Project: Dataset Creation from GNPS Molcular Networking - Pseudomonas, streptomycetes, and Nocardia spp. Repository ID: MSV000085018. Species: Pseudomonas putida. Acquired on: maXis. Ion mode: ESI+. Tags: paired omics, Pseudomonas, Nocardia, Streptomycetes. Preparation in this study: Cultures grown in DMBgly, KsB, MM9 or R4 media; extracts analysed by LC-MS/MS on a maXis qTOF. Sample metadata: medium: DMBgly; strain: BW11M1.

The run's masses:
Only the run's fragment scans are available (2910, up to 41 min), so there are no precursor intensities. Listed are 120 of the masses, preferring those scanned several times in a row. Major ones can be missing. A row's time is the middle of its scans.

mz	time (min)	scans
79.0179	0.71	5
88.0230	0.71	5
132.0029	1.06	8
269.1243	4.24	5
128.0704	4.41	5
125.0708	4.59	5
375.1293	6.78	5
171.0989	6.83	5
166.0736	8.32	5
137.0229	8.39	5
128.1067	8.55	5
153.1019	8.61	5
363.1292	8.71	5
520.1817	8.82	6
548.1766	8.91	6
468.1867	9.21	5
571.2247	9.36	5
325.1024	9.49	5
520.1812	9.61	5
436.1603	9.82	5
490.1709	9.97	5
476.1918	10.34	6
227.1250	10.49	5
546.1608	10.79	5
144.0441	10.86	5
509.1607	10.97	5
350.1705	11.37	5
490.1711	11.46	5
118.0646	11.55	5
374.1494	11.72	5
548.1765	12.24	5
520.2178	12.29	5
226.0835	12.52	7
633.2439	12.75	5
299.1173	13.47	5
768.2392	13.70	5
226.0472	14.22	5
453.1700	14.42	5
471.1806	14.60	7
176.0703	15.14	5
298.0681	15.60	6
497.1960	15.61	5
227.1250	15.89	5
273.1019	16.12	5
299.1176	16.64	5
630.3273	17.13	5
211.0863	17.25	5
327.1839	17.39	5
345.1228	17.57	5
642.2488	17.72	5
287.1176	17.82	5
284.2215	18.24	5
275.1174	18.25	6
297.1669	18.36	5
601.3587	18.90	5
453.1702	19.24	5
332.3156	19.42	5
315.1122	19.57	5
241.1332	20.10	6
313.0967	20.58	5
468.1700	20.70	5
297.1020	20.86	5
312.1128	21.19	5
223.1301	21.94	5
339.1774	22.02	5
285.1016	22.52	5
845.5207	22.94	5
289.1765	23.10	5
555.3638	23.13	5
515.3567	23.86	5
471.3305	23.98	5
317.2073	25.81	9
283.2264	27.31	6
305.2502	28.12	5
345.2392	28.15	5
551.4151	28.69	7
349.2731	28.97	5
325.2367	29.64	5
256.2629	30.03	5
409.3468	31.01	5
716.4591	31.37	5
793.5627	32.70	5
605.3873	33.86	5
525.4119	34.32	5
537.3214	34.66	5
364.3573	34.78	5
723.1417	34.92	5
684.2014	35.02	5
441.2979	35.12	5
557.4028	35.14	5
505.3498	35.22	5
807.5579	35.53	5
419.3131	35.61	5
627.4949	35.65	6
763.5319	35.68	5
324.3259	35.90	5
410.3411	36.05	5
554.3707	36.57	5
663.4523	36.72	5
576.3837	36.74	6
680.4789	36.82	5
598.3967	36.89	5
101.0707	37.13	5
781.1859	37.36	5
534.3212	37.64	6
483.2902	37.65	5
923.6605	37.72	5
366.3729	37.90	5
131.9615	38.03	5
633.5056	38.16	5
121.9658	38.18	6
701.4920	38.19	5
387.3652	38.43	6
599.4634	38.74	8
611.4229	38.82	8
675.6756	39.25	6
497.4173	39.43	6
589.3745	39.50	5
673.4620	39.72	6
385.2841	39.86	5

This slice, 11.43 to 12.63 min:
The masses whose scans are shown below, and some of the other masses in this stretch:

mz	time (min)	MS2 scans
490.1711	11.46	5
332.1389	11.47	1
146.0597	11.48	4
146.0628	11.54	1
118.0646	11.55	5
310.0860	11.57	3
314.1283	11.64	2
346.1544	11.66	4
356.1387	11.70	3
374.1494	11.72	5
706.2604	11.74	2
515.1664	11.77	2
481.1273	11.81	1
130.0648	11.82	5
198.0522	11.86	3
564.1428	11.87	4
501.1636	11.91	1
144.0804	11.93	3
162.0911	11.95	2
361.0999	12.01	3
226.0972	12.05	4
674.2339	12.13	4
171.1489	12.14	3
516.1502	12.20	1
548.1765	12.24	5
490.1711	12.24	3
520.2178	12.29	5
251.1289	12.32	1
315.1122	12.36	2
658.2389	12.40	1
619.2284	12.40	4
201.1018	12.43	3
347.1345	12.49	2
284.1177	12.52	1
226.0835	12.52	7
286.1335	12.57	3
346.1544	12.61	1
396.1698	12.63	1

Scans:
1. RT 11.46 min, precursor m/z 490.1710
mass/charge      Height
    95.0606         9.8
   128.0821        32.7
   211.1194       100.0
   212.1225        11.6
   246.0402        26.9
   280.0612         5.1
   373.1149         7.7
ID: Likely formula C25H23N5O6 ([M+H]+, ion C25H24N5O6+).
Peaks: 95.0606 C5H7N2+ | 128.0821 C5H10N3O+ | 211.1194 C9H15N4O2+ | 246.0402 C12H8NO5+ | 280.0612 C16H10NO4+ | 373.1149 C17H17N4O6+

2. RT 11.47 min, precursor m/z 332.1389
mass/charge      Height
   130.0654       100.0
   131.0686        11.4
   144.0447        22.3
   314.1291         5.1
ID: Ion formula probably C20H18N3O2+. Another ion of the same compound would help confirm this.
Peaks: 130.0654 C9H8N+ | 144.0447 C9H6NO+ | 314.1291 C20H16N3O+ (H2O lost)

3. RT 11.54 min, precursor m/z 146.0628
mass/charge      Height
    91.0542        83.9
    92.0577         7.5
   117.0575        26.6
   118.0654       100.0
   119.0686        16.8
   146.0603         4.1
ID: Not annotated.

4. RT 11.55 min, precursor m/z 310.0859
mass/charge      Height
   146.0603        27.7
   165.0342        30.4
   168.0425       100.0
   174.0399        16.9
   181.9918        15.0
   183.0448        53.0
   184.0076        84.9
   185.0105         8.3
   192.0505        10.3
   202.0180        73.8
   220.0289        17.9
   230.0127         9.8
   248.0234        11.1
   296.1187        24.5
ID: Probably not a sample metabolite as such: calcium adduct ion, CaC9H22N2O5S+.

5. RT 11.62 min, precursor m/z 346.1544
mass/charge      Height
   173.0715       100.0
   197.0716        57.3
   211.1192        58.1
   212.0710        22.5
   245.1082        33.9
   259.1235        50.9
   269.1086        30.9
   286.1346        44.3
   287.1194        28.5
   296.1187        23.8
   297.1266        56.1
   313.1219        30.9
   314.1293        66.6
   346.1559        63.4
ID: Likely formula C21H19N3O2 ([M+H]+, ion C21H20N3O2+).
Peaks: 173.0715 C10H9N2O+ | 197.0716 C12H9N2O+ | 212.0710 C13H10NO2+ | 245.1082 C17H13N2+ | 259.1235 C18H15N2+ (C3H5NO2 lost) | 269.1086 C19H13N2+ (C2H7NO2 lost) | 286.1346 C19H16N3+ (C2H4O2 lost) | 287.1194 C19H15N2O+ (C2H5NO lost) | 296.1187 C20H14N3+ | 297.1266 C20H15N3+• | 313.1219 C20H15N3O+• | 314.1293 C20H16N3O+ (CH4O lost) | 346.1559 precursor

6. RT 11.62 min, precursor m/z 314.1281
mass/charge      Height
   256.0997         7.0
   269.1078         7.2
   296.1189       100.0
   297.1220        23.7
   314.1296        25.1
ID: Ion formula C20H16N3O+; adduct and structure open.
Peaks: 269.1078 C19H13N2+ (CH3NO lost) | 296.1189 C20H14N3+ (H2O lost) | 314.1296 precursor

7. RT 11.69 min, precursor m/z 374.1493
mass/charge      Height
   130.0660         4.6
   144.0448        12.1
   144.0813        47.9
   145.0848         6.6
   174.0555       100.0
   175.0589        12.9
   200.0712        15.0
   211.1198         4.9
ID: Likely formula C22H19N3O3 ([M+H]+, ion C22H20N3O3+).
Peaks: 130.0660 C9H8N+ | 144.0448 C9H6NO+ | 144.0813 C10H10N+ | 174.0555 C10H8NO2+ | 200.0712 C12H10NO2+

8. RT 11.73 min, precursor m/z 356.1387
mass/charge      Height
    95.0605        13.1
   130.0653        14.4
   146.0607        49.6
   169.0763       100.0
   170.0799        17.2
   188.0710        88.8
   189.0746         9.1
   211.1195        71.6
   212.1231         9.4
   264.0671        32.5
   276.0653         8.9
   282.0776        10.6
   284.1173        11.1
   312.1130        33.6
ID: Ion formula probably C22H18N3O2+. Another ion of the same compound would help confirm this.
Peaks: 95.0605 C5H7N2+ | 130.0653 C9H8N+ | 146.0607 C9H8NO+ | 169.0763 C11H9N2+ | 188.0710 C11H10NO2+ | 312.1130 C20H14N3O+ (C2H4O lost)

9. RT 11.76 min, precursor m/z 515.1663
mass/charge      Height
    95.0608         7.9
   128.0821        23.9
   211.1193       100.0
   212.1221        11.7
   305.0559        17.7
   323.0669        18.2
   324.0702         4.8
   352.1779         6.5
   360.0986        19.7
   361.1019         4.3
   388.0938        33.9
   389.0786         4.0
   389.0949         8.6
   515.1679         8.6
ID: Small ions: 128.0821 C5H10N3O+, 95.0608 C5H7N2+.

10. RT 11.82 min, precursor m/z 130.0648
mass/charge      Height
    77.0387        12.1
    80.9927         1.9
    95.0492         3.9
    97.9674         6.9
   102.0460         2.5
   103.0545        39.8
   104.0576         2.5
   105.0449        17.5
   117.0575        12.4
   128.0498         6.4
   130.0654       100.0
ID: Likely formula C9H7N ([M+H]+, ion C9H8N+).
Peaks: 77.0387 C6H5+ (C3H3N lost) | 103.0545 C8H7+ (HCN lost) | 117.0575 C8H7N+• | 130.0654 precursor

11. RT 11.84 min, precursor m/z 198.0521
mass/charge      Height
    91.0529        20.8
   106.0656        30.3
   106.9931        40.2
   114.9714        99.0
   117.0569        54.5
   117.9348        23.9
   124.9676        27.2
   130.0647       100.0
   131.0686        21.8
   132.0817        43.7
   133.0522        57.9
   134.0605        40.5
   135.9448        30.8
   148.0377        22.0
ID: Ion formula probably C10H9NNaO2+. Another ion of the same compound would help confirm this. Some main peaks are unassigned, so the spectrum may be mixed.

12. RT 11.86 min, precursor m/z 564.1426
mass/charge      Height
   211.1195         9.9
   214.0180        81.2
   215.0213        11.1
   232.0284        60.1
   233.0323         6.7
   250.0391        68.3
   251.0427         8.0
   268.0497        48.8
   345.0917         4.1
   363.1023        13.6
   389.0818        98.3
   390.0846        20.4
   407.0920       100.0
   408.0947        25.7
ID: Not annotated.

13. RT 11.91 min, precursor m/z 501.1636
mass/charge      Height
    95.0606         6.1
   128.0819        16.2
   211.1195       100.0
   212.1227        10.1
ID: Small ions: 128.0819 C5H10N3O+, 95.0606 C5H7N2+. Ranked ion formulas (unconfirmed): C20H29N4O9S+ 0.24.

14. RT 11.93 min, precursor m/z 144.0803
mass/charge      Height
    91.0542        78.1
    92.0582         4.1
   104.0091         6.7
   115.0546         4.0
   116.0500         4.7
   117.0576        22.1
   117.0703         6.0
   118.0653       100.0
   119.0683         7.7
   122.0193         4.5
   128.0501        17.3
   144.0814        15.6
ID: Ion formula C10H10N+; adduct and structure open.
Peaks: 91.0542 C7H7+ (C3H3N lost) | 115.0546 C9H7+ (CH3N lost) | 116.0500 C8H6N+ (C2H4 lost) | 117.0576 C8H7N+• | 117.0703 C9H9+ (HCN lost) | 118.0653 C8H8N+ (C2H2 lost) | 128.0501 C9H6N+ (CH4 lost) | 144.0814 precursor

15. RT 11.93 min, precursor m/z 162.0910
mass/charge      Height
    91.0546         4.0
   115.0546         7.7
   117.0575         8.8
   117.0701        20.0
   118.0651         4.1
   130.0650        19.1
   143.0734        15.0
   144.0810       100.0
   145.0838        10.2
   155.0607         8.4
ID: [M+H]+ of C10H11NO, probably Indole-3-ethanol, OCCc1c[nH]c2ccccc12.
Peaks: 91.0546 C7H7+ (C3H5NO lost) | 115.0546 C9H7+ (CH5NO lost) | 117.0701 C9H9+ (CH3NO lost) | 118.0651 C8H8N+ (C2H4O lost) | 130.0650 C9H8N+ indolylmethyl (quinolinium) | 143.0734 C10H9N+• | 144.0810 C10H10N+ (H2O lost)
Possible structures for C10H11NO [M+H]+ (probability): Indole-3-ethanol, OCCc1c[nH]c2ccccc12 (75%) | other (25%)

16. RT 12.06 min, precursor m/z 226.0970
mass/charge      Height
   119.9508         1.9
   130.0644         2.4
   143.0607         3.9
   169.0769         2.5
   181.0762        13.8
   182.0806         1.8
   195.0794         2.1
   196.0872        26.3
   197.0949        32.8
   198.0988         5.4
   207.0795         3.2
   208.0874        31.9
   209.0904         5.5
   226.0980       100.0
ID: Likely formula C13H11N3O ([M+H]+, ion C13H12N3O+).
Peaks: 130.0644 C9H8N+ (C4H4N2O lost) | 143.0607 C9H7N2+ (C4H5NO lost) | 169.0769 C11H9N2+ (C2H3NO lost) | 181.0762 C12H9N2+ (CH3NO lost) | 196.0872 C12H10N3+ (CH2O lost) | 197.0949 C12H11N3+• | 208.0874 C13H10N3+ (H2O lost) | 226.0980 precursor

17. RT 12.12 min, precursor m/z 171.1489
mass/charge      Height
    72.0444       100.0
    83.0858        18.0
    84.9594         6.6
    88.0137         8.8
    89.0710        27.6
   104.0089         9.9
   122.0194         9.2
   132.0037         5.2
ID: Tentatively 3-Cyclohexyl-1,1-dimethylurea, CN(C)C(=O)NC1CCCCC1 or a related isomer (C9H18N2O, [M+H]+). A better scan would help confirm this.
Peaks: 72.0444 C3H6NO+ (C6H13N lost) | 83.0858 C6H11+ (C3H8N2O lost) | 89.0710 C3H9N2O+ (C6H10 lost)
Possible structures for C9H18N2O [M+H]+ (probability): 3-Cyclohexyl-1,1-dimethylurea, CN(C)C(=O)NC1CCCCC1 (39%) | other (61%)

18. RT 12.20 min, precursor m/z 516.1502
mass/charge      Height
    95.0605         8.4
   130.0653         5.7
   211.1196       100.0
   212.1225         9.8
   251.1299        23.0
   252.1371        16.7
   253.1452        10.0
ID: Small ions: 130.0653 C9H8N+, 95.0605 C5H7N2+. Ranked ion formulas (unconfirmed): C26H22N5O7+ 0.15.

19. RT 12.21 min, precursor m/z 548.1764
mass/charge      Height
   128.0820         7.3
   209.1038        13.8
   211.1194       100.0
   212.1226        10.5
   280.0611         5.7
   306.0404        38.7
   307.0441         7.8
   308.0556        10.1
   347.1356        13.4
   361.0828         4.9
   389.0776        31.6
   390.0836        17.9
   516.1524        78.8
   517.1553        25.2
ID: Neutral losses: CH4O to 516.1524. Small ions: 128.0820 C5H10N3O+. Ranked ion formulas (unconfirmed): C27H26N5O8+ 0.09.

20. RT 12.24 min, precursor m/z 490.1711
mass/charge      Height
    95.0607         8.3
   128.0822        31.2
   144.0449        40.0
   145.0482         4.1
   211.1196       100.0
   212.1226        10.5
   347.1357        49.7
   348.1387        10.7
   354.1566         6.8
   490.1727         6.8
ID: Small ions: 128.0822 C5H10N3O+, 95.0607 C5H7N2+. Ranked ion formulas (unconfirmed): C25H24N5O6+ 0.23.

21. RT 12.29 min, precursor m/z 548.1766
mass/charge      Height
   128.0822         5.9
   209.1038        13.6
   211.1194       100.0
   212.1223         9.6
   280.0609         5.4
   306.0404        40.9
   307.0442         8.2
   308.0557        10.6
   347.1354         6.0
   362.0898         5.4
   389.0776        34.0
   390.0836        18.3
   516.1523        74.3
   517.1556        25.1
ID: Neutral losses: CH4O to 516.1523. Small ions: 128.0822 C5H10N3O+. Ranked ion formulas (unconfirmed): C27H26N5O8+ 0.09.

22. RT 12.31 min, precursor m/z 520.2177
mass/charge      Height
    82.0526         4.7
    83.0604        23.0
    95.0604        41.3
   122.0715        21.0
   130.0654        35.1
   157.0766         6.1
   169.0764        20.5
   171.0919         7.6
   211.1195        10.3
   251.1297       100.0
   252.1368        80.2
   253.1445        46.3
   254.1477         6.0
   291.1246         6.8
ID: Small ions: 171.0919 C11H11N2+, 157.0766 C10H9N2+, 130.0654 C9H8N+, 122.0715 C6H8N3+, 95.0604 C5H7N2+, 83.0604 C4H7N2+. Ranked ion formulas (unconfirmed): C27H30N5O6+ 0.11.

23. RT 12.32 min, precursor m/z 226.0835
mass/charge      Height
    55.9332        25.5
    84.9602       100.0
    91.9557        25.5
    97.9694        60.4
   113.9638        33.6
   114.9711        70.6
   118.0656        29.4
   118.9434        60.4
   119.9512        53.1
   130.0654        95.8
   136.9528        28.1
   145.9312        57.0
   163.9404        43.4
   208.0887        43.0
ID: Small ions: 130.0654 C9H8N+, 118.0656 C8H8N+.

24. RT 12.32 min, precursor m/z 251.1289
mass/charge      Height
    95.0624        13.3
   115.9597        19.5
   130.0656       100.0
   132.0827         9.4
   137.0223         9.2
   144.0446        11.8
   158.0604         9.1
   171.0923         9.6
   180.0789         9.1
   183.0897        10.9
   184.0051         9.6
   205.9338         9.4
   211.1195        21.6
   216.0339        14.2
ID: Small ions: 171.0923 C11H11N2+, 130.0656 C9H8N+.

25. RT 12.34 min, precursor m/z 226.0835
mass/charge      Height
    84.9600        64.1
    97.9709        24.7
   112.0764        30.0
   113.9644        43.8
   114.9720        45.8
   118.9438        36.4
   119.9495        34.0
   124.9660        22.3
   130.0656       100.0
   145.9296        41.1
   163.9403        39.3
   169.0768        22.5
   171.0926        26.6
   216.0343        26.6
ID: Small ions: 130.0656 C9H8N+, 112.0764 C6H10NO+.

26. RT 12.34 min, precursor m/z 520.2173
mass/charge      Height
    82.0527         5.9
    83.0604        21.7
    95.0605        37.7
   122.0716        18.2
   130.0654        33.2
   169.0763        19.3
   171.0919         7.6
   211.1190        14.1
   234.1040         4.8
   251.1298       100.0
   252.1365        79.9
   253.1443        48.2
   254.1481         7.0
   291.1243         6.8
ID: Small ions: 171.0919 C11H11N2+, 130.0654 C9H8N+, 122.0716 C6H8N3+, 95.0605 C5H7N2+, 83.0604 C4H7N2+.

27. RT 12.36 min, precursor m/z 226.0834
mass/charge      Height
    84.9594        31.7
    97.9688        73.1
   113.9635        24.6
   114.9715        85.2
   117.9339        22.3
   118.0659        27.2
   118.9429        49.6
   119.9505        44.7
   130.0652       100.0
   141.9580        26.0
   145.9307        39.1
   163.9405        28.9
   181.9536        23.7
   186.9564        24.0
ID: Small ions: 130.0652 C9H8N+, 118.0659 C8H8N+.

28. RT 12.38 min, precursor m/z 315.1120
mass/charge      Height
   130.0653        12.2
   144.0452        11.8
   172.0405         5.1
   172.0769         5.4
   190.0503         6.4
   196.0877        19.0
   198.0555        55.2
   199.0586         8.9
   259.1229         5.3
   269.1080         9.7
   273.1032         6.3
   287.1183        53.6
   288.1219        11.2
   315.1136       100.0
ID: Likely formula C20H14N2O2 ([M+H]+, ion C20H15N2O2+).
Peaks: 130.0653 C9H8N+ | 144.0452 C9H6NO+ | 172.0405 C10H6NO2+ | 172.0769 C11H10NO+ | 196.0877 C14H12O+• | 198.0555 C12H8NO2+ | 259.1229 C18H15N2+ (C2O2 lost) | 269.1080 C19H13N2+ (CH2O2 lost) | 273.1032 C18H13N2O+ (C2H2O lost) | 287.1183 C19H15N2O+ (CO lost) | 315.1136 precursor

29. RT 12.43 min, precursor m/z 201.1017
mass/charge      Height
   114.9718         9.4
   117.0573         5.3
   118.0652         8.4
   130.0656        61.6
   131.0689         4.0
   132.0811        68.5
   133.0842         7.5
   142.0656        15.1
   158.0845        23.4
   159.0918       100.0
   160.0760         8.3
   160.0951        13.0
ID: Ion formula C12H13N2O+; adduct and structure open. Class: Indoles and derivatives.
Peaks: 118.0652 C8H8N+ (C4H5NO lost) | 130.0656 C9H8N+ (C3H5NO lost) | 132.0811 C9H10N+ (C3H3NO lost) | 142.0656 C10H8N+ (C2H5NO lost) | 158.0845 C10H10N2+• | 159.0918 C10H11N2+ (C2H2O lost) | 160.0760 C10H10NO+ (C2H3N lost)
Possible structures for C12H12N2O [M+H]+ (probability): CC1=NCC(c2c[nH]c3ccccc23)O1 (in silico) (7%) | CC(=O)N1C=c2cccc3c2=C(CN3)C1 (5%) | other (88%)

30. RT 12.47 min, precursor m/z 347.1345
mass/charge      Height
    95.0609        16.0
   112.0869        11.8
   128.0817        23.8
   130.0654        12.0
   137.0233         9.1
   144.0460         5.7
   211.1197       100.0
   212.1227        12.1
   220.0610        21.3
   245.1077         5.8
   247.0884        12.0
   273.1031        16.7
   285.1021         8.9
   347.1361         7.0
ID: Likely formula C16H18N4O5 ([M+H]+, ion C16H19N4O5+). Class: Carboxylic acids and derivatives.
Peaks: 95.0609 C5H7N2+ | 112.0869 C5H10N3+ | 128.0817 C5H10N3O+ | 130.0654 C9H8N+ | 137.0233 C7H5O3+ | 211.1197 C9H15N4O2+ | 220.0610 C11H10NO4+ | 347.1361 precursor
Possible structures for C16H18N4O5 [M+H]+ (probability): CC1OC(c2cccc(O)c2O)=NC1C(=O)N(O)CCc1c[nH]cn1 (10%) | OPV, CC1ON(CCc2cnc[nH]2)C(=O)C1NC(=O)c1cccc(O)c1O (10%) | other (80%)

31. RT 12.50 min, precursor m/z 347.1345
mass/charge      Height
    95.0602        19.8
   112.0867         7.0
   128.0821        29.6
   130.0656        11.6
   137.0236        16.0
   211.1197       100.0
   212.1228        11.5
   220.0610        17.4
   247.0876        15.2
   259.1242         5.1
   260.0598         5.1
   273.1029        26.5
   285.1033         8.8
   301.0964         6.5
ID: Likely formula C16H18N4O5 ([M+H]+, ion C16H19N4O5+).
Peaks: 95.0602 C5H7N2+ | 112.0867 C5H10N3+ | 128.0821 C5H10N3O+ | 130.0656 C9H8N+ | 137.0236 C7H5O3+ | 211.1197 C9H15N4O2+ | 220.0610 C11H10NO4+
Possible structures for C16H18N4O5 [M+H]+ (probability): CC1OC(c2cccc(O)c2O)=NC1C(=O)N(O)CCc1c[nH]cn1 (10%) | OPV, CC1ON(CCc2cnc[nH]2)C(=O)C1NC(=O)c1cccc(O)c1O (10%) | other (80%)

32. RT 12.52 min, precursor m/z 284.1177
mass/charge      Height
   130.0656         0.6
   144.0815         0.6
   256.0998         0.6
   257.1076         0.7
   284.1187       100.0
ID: Ion formula C19H14N3+; adduct and structure open.
Peaks: 130.0656 C9H8N+ | 256.0998 C18H12N2+• | 257.1076 C18H13N2+ (HCN lost) | 284.1187 precursor

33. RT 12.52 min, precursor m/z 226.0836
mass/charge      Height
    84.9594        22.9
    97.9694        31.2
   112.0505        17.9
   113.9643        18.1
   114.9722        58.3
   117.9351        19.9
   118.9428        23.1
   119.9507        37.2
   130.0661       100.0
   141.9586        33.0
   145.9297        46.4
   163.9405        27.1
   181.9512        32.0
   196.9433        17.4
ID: Small ions: 112.0505 C4H6N3O+.

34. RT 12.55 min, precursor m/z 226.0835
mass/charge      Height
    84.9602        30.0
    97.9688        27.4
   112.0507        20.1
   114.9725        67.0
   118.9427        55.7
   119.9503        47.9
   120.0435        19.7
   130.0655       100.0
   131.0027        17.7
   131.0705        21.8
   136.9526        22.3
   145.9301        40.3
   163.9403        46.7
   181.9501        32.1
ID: Small ions: 130.0655 C9H8N+, 112.0507 C4H6N3O+.

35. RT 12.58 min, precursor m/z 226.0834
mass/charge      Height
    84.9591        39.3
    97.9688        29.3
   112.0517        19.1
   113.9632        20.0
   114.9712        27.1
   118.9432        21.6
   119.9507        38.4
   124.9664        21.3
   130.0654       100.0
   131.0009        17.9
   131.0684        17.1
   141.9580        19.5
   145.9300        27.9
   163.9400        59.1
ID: Small ions: 130.0654 C9H8N+.

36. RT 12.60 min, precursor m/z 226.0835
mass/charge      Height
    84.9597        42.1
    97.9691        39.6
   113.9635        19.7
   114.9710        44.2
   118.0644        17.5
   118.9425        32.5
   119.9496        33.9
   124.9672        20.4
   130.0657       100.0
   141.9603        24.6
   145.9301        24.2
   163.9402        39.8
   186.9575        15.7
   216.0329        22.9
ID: Small ions: 130.0657 C9H8N+.

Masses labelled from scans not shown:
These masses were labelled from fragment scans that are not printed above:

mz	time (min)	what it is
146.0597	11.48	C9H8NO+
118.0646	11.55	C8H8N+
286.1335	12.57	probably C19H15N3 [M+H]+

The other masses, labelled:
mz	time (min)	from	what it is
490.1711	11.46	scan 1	probably C25H23N5O6 [M+H]+
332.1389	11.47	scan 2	tentatively C20H18N3O2+
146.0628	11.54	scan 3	not assigned
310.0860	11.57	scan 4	probably a calcium adduct ion
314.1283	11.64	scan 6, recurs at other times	C20H16N3O+ (perhaps background, or a peak's tail)
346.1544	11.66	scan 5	probably C21H19N3O2 [M+H]+
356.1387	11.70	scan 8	tentatively C22H18N3O2+
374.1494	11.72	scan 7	probably C22H19N3O3 [M+H]+
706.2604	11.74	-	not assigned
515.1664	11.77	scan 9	not assigned
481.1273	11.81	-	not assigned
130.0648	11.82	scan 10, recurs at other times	probably C9H7N [M+H]+ (perhaps background, or a peak's tail)
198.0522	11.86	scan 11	tentatively C10H9NNaO2+ (the spectrum may be mixed)
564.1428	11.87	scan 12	not assigned
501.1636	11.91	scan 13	not assigned
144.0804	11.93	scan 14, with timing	probably [M+H-H2O]+ of the molecule that gives 162.0911 (likely Indole-3-ethanol)
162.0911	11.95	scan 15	likely Indole-3-ethanol, C10H11NO [M+H]+
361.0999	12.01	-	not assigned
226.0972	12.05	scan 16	probably C13H11N3O [M+H]+
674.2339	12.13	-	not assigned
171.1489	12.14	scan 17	tentatively 3-Cyclohexyl-1,1-dimethylurea or an isomer, C9H18N2O [M+H]+
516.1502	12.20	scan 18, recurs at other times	not assigned (perhaps background, or a peak's tail)
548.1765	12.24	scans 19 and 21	not assigned
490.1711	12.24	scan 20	not assigned
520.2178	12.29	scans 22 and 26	not assigned
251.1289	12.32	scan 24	not assigned
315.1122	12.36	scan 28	probably C20H14N2O2 [M+H]+
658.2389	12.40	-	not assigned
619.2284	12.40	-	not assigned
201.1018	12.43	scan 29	C12H13N2O+
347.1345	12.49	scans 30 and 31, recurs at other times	probably C16H18N4O5 [M+H]+ (perhaps background, or a peak's tail)
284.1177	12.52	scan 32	C19H14N3+
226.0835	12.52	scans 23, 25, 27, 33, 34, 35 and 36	not assigned
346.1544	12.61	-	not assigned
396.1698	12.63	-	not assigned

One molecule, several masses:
- At 11.95 min, 2 masses probably come from one molecule, likely Indole-3-ethanol (C10H11NO): 162.0911 [M+H]+ and 144.0804 [M+H-H2O]+.